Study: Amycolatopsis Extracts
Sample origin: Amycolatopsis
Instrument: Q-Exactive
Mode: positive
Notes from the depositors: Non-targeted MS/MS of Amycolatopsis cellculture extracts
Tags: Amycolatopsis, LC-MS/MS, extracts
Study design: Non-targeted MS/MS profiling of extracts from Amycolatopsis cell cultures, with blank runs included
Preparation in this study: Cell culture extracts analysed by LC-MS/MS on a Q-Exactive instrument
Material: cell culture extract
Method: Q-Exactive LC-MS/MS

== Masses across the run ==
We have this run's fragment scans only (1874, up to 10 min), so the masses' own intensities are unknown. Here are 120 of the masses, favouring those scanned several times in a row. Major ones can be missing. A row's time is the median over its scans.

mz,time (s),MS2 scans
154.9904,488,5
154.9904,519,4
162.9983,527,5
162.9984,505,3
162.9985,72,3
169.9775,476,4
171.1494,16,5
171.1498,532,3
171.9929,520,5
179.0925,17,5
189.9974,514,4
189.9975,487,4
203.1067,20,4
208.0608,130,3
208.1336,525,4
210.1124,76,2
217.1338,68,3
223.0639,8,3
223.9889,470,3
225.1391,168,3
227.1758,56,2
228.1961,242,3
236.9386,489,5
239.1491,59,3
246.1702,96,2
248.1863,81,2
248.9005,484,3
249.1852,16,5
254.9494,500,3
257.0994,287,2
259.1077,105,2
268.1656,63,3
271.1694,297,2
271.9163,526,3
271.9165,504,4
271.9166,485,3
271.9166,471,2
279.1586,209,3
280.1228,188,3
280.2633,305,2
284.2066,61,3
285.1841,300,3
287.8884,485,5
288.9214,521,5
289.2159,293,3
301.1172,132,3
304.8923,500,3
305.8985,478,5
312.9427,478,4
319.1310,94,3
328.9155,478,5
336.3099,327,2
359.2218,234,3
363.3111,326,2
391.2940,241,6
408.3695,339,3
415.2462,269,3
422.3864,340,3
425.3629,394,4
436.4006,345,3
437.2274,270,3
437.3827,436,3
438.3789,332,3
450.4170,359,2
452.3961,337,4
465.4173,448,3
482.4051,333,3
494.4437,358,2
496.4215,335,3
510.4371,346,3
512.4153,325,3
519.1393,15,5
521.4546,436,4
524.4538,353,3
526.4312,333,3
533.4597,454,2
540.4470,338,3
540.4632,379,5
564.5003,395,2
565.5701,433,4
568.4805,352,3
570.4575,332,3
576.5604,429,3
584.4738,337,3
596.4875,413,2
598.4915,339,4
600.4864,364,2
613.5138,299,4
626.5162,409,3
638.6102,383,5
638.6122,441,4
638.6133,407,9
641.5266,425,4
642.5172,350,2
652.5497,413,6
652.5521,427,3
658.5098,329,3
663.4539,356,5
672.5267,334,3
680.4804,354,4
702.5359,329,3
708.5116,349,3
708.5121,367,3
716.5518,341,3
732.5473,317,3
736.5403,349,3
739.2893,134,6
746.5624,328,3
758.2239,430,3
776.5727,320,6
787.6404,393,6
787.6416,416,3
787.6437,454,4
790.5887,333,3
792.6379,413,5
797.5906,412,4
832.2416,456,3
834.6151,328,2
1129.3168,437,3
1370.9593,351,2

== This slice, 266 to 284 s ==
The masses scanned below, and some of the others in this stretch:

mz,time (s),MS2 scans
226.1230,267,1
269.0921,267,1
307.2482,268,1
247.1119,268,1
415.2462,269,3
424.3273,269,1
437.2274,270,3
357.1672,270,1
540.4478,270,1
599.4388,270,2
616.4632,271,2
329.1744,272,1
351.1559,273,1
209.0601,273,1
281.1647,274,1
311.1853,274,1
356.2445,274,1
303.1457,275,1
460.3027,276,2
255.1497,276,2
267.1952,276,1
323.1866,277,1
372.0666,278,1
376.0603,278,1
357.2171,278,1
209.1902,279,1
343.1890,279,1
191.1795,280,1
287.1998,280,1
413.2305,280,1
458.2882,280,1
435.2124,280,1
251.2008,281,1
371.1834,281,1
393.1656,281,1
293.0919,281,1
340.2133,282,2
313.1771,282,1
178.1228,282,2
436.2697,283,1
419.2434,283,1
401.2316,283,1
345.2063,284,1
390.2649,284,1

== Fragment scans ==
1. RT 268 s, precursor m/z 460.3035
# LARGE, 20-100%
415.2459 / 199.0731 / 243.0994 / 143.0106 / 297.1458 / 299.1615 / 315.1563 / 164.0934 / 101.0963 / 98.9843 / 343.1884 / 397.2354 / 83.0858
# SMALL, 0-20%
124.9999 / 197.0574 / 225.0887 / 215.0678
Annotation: Likely formula C20H43O8P ([M+NH4]+, ion C20H47NO8P+).
Fragment ions: 83.0858 C6H11+; 98.9843 H4O4P+; 101.0963 C6H13O+; 124.9999 C2H6O4P+; 143.0106 C2H8O5P+; 197.0574 C6H14O5P+; 199.0731 C6H16O5P+; 215.0678 C6H16O6P+; 225.0887 C8H18O5P+; 243.0994 C8H20O6P+; 299.1615 C12H28O6P+; 315.1563 C12H28O7P+; 343.1884 C14H32O7P+; 397.2354 C18H38O7P+; 415.2459 C18H40O8P+ (loss of C2H7N)

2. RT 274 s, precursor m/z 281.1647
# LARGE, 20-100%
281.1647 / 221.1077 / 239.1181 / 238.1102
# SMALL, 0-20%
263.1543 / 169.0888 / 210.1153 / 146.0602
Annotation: Likely formula C18H20N2O ([M+H]+, ion C18H21N2O+).
Fragment ions: 146.0602 C9H8NO+; 169.0888 C12H11N+•; 221.1077 C15H13N2+ (loss of C3H8O); 238.1102 C15H14N2O+•; 239.1181 C15H15N2O+ (loss of C3H6); 263.1543 C18H19N2+ (loss of H2O); 281.1647 C18H21N2O+ precursor

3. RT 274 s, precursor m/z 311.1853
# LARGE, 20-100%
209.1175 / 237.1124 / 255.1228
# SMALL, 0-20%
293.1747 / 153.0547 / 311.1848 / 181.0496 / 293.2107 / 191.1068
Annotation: Tentative composition C17H27O5+.
Fragment ions: 153.0547 C8H9O3+; 181.0496 C9H9O4+; 191.1068 C12H15O2+; 209.1175 C12H17O3+; 237.1124 C13H17O4+ (loss of C4H10O); 255.1228 C13H19O5+ (loss of C4H8); 293.1747 C17H25O4+ (loss of H2O); 311.1848 C17H27O5+ precursor

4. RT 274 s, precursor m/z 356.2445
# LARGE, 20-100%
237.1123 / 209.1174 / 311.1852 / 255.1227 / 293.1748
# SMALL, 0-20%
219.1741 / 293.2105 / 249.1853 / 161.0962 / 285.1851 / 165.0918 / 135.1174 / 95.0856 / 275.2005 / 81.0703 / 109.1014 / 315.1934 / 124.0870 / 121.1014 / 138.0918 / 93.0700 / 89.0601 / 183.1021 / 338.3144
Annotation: Likely formula C19H30O5 ([M+NH4]+, ion C19H34NO5+).
Fragment ions: 81.0703 C6H9+; 93.0700 C7H9+; 95.0856 C7H11+; 109.1014 C8H13+; 121.1014 C9H13+; 135.1174 C10H15+; 161.0962 C11H13O+; 165.0918 C10H13O2+; 183.1021 C10H15O3+; 209.1174 C12H17O3+; 219.1741 C15H23O+; 249.1853 C16H25O2+; 255.1227 C13H19O5+; 275.2005 C18H27O2+; 285.1851 C19H25O2+; 293.1748 C17H25O4+; 293.2105 C18H29O3+ (loss of CH5NO2); 311.1852 C17H27O5+ (loss of C2H7N)

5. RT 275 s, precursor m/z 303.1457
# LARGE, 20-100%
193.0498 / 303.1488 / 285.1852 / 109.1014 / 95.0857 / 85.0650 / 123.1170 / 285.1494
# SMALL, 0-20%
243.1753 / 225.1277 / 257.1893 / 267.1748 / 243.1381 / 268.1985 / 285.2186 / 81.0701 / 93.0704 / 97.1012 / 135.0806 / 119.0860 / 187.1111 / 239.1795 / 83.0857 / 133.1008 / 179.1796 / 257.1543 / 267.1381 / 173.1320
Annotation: Comes out with scan 2, and together they fit one molecule, C18H20N2O, as [M+H]+ there and [M+Na]+ here. That would make the ion C18H20N2NaO+.
Fragment ions: 81.0701 C6H9+; 83.0857 C6H11+; 85.0650 C5H9O+; 93.0704 C7H9+; 95.0857 C7H11+; 97.1012 C7H13+; 109.1014 C8H13+; 119.0860 C9H11+; 123.1170 C9H15+; 133.1008 C10H13+; 135.0806 C9H11O+; 173.1320 C13H17+; 187.1111 C13H15O+; 193.0498 C11H8NNaO+•; 225.1277 C16H17O+ (loss of C2H3N2Na); 303.1488 C18H20N2NaO+ precursor

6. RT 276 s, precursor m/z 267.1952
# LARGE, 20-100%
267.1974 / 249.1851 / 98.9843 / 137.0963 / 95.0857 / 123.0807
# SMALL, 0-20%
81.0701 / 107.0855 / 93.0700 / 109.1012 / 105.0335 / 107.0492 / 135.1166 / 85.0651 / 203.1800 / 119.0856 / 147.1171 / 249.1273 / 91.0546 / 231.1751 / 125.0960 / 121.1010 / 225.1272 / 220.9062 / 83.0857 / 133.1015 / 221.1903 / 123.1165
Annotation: Ion formula C16H27O3+; adduct and structure open.
Fragment ions: 81.0701 C6H9+; 83.0857 C6H11+; 85.0651 C5H9O+; 91.0546 C7H7+; 93.0700 C7H9+; 95.0857 C7H11+; 105.0335 C7H5O+; 107.0492 C7H7O+; 107.0855 C8H11+; 109.1012 C8H13+; 119.0856 C9H11+; 121.1010 C9H13+; 123.0807 C8H11O+; 123.1165 C9H15+; 125.0960 C8H13O+; 133.1015 C10H13+; 135.1166 C10H15+; 137.0963 C9H13O+; 147.1171 C11H15+; 203.1800 C15H23+ (loss of CH2O2 + H2O); 221.1903 C15H25O+ (loss of CH2O2); 231.1751 C16H23O+ (loss of 2 H2O); 249.1851 C16H25O2+ (loss of H2O); 267.1974 C16H27O3+ precursor

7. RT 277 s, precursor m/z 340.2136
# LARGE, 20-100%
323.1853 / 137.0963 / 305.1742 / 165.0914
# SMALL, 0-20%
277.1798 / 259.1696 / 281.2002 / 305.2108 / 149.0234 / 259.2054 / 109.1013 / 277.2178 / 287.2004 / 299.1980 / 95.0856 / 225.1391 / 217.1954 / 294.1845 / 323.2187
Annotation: Likely formula C18H26O5 ([M+NH4]+, ion C18H30NO5+).
Fragment ions: 95.0856 C7H11+; 109.1013 C8H13+; 137.0963 C9H13O+; 149.0234 C8H5O3+; 165.0914 C10H13O2+; 217.1954 C16H25+; 259.1696 C17H23O2+; 277.1798 C17H25O3+ (loss of CH5NO2); 281.2002 C16H27NO3+•; 305.1742 C18H25O4+ (loss of H2O + NH3); 323.1853 C18H27O5+ (loss of NH3)

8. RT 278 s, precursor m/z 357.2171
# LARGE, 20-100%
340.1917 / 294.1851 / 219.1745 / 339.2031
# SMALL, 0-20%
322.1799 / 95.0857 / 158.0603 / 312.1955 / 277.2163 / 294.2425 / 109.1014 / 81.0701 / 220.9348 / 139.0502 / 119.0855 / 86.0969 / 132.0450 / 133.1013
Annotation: Likely formula C21H28N2O3 ([M+H]+, ion C21H29N2O3+).
Fragment ions: 81.0701 C6H9+; 86.0969 C5H12N+; 95.0857 C7H11+; 109.1014 C8H13+; 119.0855 C9H11+; 132.0450 C8H6NO+; 133.1013 C10H13+; 139.0502 C6H7N2O2+; 158.0603 C10H8NO+; 219.1745 C15H23O+; 294.1851 C20H24NO+ (loss of CH5NO2); 312.1955 C20H26NO2+ (loss of CH3NO); 322.1799 C21H24NO2+ (loss of H2O + NH3); 340.1917 C21H26NO3+ (loss of NH3)

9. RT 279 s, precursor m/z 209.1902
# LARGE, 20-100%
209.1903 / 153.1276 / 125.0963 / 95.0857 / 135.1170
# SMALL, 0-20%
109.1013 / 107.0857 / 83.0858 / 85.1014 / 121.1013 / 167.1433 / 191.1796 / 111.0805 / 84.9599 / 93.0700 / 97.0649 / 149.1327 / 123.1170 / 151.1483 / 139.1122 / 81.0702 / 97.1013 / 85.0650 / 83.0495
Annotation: Ion formula C14H25O+; adduct and structure open.
Fragment ions: 81.0702 C6H9+; 83.0495 C5H7O+; 83.0858 C6H11+; 85.0650 C5H9O+; 85.1014 C6H13+; 93.0700 C7H9+; 95.0857 C7H11+; 97.0649 C6H9O+; 97.1013 C7H13+; 107.0857 C8H11+; 109.1013 C8H13+; 111.0805 C7H11O+ (loss of C7H14); 121.1013 C9H13+ (loss of C5H12O); 123.1170 C9H15+ (loss of C5H10O); 125.0963 C8H13O+ (loss of C6H12); 135.1170 C10H15+ (loss of C4H10O); 139.1122 C9H15O+ (loss of C5H10); 149.1327 C11H17+ (loss of C3H8O); 151.1483 C11H19+ (loss of C3H6O); 153.1276 C10H17O+ (loss of C4H8); 167.1433 C11H19O+ (loss of C3H6); 191.1796 C14H23+ (loss of H2O); 209.1903 C14H25O+ precursor

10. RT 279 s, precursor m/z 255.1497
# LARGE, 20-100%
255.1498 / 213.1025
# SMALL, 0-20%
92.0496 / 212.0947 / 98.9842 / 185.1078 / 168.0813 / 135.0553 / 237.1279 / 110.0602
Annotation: Ion formula C16H19N2O+; adduct and structure open.
Fragment ions: 92.0496 C6H6N+; 110.0602 C6H8NO+; 135.0553 C7H7N2O+; 168.0813 C12H10N+ (loss of C4H9NO); 185.1078 C12H13N2+ (loss of C4H6O); 212.0947 C13H12N2O+•; 213.1025 C13H13N2O+ (loss of C3H6); 255.1498 C16H19N2O+ precursor

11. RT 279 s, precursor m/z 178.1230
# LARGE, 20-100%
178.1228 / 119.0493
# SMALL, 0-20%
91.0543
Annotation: Ion formula C11H16NO+; adduct and structure open.
Fragment ions: 91.0543 C7H7+ (loss of C4H9NO); 119.0493 C8H7O+ (loss of C3H9N); 178.1228 C11H16NO+ precursor

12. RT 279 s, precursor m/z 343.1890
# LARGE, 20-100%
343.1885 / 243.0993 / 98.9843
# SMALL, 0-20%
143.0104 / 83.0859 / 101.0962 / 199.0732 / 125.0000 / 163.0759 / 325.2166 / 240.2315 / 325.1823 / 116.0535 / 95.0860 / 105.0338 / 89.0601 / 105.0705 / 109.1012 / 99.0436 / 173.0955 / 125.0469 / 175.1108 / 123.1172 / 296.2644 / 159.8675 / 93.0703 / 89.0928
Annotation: [M+H]+ of C14H31O7P; a weak lead is bis(2-butoxyethyl) 2-hydroxyethyl phosphate, CCCCOCCOP(=O)(OCCO)OCCOCCCC or something close to it. Likely class: Organic phosphoric acids and derivatives.
Fragment ions: 83.0859 C6H11+; 89.0601 C4H9O2+; 93.0703 C7H9+; 95.0860 C7H11+; 98.9843 H4O4P+; 99.0436 C5H7O2+; 101.0962 C6H13O+; 105.0338 C7H5O+; 105.0705 C8H9+; 109.1012 C8H13+; 123.1172 C9H15+; 125.0000 C2H6O4P+; 143.0104 C2H8O5P+; 163.0759 C10H11O2+; 173.0955 C12H13O+; 199.0732 C6H16O5P+; 243.0993 C8H20O6P+; 343.1885 C14H32O7P+ precursor
Chance of each structure for C14H31O7P [M+H]+: bis(2-butoxyethyl) 2-hydroxyethyl phosphate, CCCCOCCOP(=O)(OCCO)OCCOCCCC, p=0.36; CCCCOCCOCCOP(=O)(O)OCCOCCCC (in silico), p=0.05; none of these, p=0.59

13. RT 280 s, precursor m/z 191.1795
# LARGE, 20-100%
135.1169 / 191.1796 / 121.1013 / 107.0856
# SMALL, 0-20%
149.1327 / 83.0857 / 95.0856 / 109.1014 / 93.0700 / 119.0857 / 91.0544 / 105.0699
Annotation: Ion formula C14H23+; adduct and structure open.
Fragment ions: 83.0857 C6H11+; 91.0544 C7H7+; 93.0700 C7H9+ (loss of C7H14); 95.0856 C7H11+ (loss of C7H12); 105.0699 C8H9+ (loss of C6H14); 107.0856 C8H11+ (loss of C6H12); 109.1014 C8H13+ (loss of C6H10); 119.0857 C9H11+ (loss of C5H12); 121.1013 C9H13+ (loss of C5H10); 135.1169 C10H15+ (loss of C4H8); 149.1327 C11H17+ (loss of C3H6); 191.1796 C14H23+ precursor

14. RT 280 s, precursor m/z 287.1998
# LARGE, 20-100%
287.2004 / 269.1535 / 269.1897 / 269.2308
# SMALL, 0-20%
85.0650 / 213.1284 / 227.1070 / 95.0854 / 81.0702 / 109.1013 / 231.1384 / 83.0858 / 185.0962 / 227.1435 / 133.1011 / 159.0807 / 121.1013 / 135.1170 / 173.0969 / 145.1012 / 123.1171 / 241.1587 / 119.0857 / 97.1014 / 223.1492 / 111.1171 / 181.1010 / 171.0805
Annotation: Tentative composition C19H27O2+.
Fragment ions: 81.0702 C6H9+; 83.0858 C6H11+; 85.0650 C5H9O+; 95.0854 C7H11+; 97.1014 C7H13+; 109.1013 C8H13+; 111.1171 C8H15+; 119.0857 C9H11+; 121.1013 C9H13+; 123.1171 C9H15+; 133.1011 C10H13+; 135.1170 C10H15+; 145.1012 C11H13+; 159.0807 C11H11O+; 171.0805 C12H11O+; 173.0969 C12H13O+; 185.0962 C13H13O+; 213.1284 C15H17O+ (loss of C4H10O); 223.1492 C17H19+; 227.1435 C16H19O+ (loss of C3H8O); 231.1384 C15H19O2+ (loss of C4H8); 241.1587 C17H21O+ (loss of C2H6O); 269.1897 C19H25O+ (loss of H2O); 287.2004 C19H27O2+ precursor

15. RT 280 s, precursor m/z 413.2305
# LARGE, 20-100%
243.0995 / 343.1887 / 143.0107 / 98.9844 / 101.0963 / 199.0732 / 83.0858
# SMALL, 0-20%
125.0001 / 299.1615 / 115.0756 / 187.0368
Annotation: Likely formula C18H37O8P ([M+H]+, ion C18H38O8P+). Likely class: Organic phosphoric acids and derivatives.
Fragment ions: 83.0858 C6H11+; 98.9844 H4O4P+; 101.0963 C6H13O+; 115.0756 C6H11O2+; 125.0001 C2H6O4P+; 143.0107 C2H8O5P+; 187.0368 C4H12O6P+; 199.0732 C6H16O5P+; 243.0995 C8H20O6P+; 299.1615 C12H28O6P+; 343.1887 C14H32O7P+ (loss of C4H6O)
Chance of each structure for C18H37O8P [M+H]+: bis(2-butoxyethyl) 2-(4-oxobutoxy)ethyl phosphate, CCCCOCCOP(=O)(OCCOCCCC)OCCOCCCC=O, p=0.07; CCCCOCCOP(=O)(OCCOCCCC)OCCOCCC(C)=O (in silico), p=0.07; none of these, p=0.86

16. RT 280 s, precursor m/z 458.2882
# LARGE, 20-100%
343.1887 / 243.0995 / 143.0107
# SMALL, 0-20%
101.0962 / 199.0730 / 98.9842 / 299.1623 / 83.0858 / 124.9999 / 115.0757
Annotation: Formula candidates: C20H45NO8P+, score 0.33. Small ions: 115.0757 C6H11O2+, 101.0962 C6H13O+, 83.0858 C6H11+.

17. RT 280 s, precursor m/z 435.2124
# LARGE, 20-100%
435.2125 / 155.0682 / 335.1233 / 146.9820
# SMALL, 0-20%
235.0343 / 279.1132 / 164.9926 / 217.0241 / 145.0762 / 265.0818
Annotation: Comes out with scan 15, and the two masses fit one molecule, C18H37O8P, as [M+H]+ there and [M+Na]+ here. That would make the ion C18H37NaO8P+.
Fragment ions: 146.9820 C2H5NaO4P+; 155.0682 C6H12NaO3+; 164.9926 C2H7NaO5P+; 217.0241 C6H11NaO5P+; 235.0343 C6H13NaO6P+; 335.1233 C12H25NaO7P+; 435.2125 C18H37NaO8P+ precursor

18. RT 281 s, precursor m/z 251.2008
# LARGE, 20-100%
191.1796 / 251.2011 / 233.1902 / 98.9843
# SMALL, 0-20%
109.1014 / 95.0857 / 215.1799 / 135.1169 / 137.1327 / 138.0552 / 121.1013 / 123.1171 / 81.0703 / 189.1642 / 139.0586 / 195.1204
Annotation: [M+H]+ of C16H26O2; a weak lead is Sclareolide, CC1(C)CCCC2(C)C1CCC1(C)OC(=O)CC12 or something close to it. Likely class: Naphthofurans.
Fragment ions: 81.0703 C6H9+; 95.0857 C7H11+; 109.1014 C8H13+; 121.1013 C9H13+; 123.1171 C9H15+; 135.1169 C10H15+; 137.1327 C10H17+; 189.1642 C14H21+ (loss of C2H6O2); 191.1796 C14H23+ (loss of C2H4O2); 215.1799 C16H23+ (loss of 2 H2O); 233.1902 C16H25O+ (loss of H2O); 251.2011 C16H27O2+ precursor
Chance of each structure for C16H26O2 [M+H]+: Sclareolide, CC1(C)CCCC2(C)C1CCC1(C)OC(=O)CC12, p=0.32; CC1CCC2C(C)(C)CCCC23OC(=O)CC13C, p=0.07; CC1CC2C(C)(C)CCCC2(C)C2CC(=O)OC12, p=0.06; CC1CCC2C(C)(C)CCCC23CC(=O)OC13C, p=0.05; CC1CCCC2(C)C1CCC(C)C21CCC(=O)O1, p=0.03; none of these, p=0.47

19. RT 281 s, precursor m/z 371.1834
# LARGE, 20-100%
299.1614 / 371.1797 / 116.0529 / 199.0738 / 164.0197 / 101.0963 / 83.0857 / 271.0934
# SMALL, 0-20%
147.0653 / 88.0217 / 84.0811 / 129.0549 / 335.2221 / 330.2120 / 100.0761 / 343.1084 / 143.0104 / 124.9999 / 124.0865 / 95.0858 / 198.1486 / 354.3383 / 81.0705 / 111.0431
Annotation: Small ions: 129.0549 C6H9O3+, 124.0865 C6H10N3+, 101.0963 C6H13O+, 100.0761 C5H10NO+, 95.0858 C7H11+, 84.0811 C5H10N+, 83.0857 C6H11+, 81.0705 C6H9+.

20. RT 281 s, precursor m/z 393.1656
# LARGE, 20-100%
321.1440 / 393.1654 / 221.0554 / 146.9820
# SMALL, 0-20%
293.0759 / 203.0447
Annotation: Likely formula C15H31O8P ([M+Na]+, ion C15H31NaO8P+). Likely class: Organic phosphoric acids and derivatives.
Fragment ions: 146.9820 C2H5NaO4P+; 203.0447 C6H13NaO4P+; 221.0554 C6H15NaO5P+; 293.0759 C9H19NaO7P+; 321.1440 C12H27NaO6P+ (loss of C3H4O2); 393.1654 C15H31NaO8P+ precursor
Chance of each structure for C15H31O8P [M+Na]+: 2-[bis(2-butoxyethoxy)phosphoryloxy]ethyl formate, CCCCOCCOP(=O)(OCCOC=O)OCCOCCCC, p=0.28; CCCCOCCOP(=O)(OCCOCCCC)OCCC(=O)O (in silico), p=0.13; none of these, p=0.59

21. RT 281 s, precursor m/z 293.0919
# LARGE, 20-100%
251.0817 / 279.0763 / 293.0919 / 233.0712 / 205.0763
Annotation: Likely formula C17H12N2O3 ([M+H]+, ion C17H13N2O3+).
Fragment ions: 205.0763 C14H9N2+ (loss of C3H4O3); 233.0712 C15H9N2O+ (loss of C2H4O2); 251.0817 C15H11N2O2+ (loss of C2H2O); 279.0763 C16H11N2O3+ (loss of CH2); 293.0919 C17H13N2O3+ precursor
Chance of each structure for C17H12N2O3 [M+H]+: methyl 1-(furan-3-yl)-9H-pyrido[3,4-b]indole-3-carboxylate, COC(=O)c1cc2c([nH]c3ccccc32)c(-c2ccoc2)n1, p=0.38; methyl 1-(furan-2-yl)-9H-pyrido[3,4-b]indole-3-carboxylate, COC(=O)c1cc2c([nH]c3ccccc32)c(-c2ccco2)n1, p=0.21; none of these, p=0.41

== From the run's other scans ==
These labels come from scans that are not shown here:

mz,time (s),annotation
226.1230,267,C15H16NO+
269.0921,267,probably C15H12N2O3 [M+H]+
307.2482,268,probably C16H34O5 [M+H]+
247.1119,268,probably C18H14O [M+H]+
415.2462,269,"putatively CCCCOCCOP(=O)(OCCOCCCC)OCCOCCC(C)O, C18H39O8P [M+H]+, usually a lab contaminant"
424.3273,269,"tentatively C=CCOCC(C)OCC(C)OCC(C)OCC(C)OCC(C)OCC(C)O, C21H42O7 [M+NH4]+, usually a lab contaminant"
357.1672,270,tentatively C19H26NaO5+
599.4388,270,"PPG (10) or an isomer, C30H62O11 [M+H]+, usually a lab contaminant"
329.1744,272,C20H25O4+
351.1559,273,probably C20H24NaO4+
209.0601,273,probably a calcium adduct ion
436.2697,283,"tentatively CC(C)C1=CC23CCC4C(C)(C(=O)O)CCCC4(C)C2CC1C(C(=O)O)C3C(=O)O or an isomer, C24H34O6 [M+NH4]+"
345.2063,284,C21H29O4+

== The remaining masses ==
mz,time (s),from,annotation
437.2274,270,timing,"probably [M+Na]+ of the molecule that gives 415.2462 (putatively CCCCOCCOP(=O)(OCCOCCCC)OCCOCCC(C)O), usually a lab contaminant"
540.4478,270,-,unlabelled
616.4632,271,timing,"probably [M+NH4]+ of the molecule that gives 599.4388 (PPG (10) or an isomer), usually a lab contaminant"
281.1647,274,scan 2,probably C18H20N2O [M+H]+
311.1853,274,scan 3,tentatively C17H27O5+
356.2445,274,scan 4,probably C19H30O5 [M+NH4]+
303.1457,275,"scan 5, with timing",probably [M+Na]+ of the molecule that gives 281.1647 (C18H20N2O)
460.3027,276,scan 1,probably C20H43O8P [M+NH4]+
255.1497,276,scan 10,C16H19N2O+
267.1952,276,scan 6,C16H27O3+
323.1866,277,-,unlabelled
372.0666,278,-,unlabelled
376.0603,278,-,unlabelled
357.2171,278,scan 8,probably C21H28N2O3 [M+H]+
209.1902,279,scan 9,C14H25O+
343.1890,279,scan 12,"tentatively bis(2-butoxyethyl) 2-hydroxyethyl phosphate or an isomer, C14H31O7P [M+H]+, usually a lab contaminant"
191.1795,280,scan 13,C14H23+
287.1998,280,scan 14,tentatively C19H27O2+
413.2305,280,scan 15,probably C18H37O8P [M+H]+
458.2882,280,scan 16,unlabelled
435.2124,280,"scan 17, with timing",probably [M+Na]+ of the molecule that gives 413.2305 (C18H37O8P)
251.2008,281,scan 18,"tentatively Sclareolide or an isomer, C16H26O2 [M+H]+"
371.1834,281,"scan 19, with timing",probably [M+H]+ of the molecule that gives 393.1656 (C15H31O8P)
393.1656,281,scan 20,probably C15H31O8P [M+Na]+
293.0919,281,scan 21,probably C17H12N2O3 [M+H]+
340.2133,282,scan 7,probably C18H26O5 [M+NH4]+
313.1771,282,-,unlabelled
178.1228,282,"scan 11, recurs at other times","C11H16NO+ (perhaps background, or a peak's tail)"
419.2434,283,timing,probably [M+H]+ of the molecule that gives 436.2697 (C24H34O6)
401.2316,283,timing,probably [M+H-H2O]+ of the molecule that gives 436.2697 (C24H34O6)
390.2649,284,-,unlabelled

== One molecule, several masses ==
- At 269 s, 2 masses probably come from one molecule, putatively CCCCOCCOP(=O)(OCCOCCCC)OCCOCCC(C)O (C18H39O8P), usually a lab contaminant: 415.2462 [M+H]+ and 437.2274 [M+Na]+.
- At 270 s, 2 masses probably come from one molecule, PPG (10) or an isomer (C30H62O11), usually a lab contaminant: 599.4388 [M+H]+ and 616.4632 [M+NH4]+.
- At 274 s, 2 masses probably come from one molecule, C18H20N2O: 281.1647 [M+H]+ and 303.1457 [M+Na]+.
- At 280 s, 2 masses probably come from one molecule, C18H37O8P: 413.2305 [M+H]+ and 435.2124 [M+Na]+.
- At 281 s, 2 masses probably come from one molecule, C15H31O8P: 393.1656 [M+Na]+ and 371.1834 [M+H]+.
- At 283 s, 3 masses probably come from one molecule, tentatively CC(C)C1=CC23CCC4C(C)(C(=O)O)CCCC4(C)C2CC1C(C(=O)O)C3C(=O)O or an isomer (C24H34O6): 436.2697 [M+NH4]+, 419.2434 [M+H]+ and 401.2316 [M+H-H2O]+.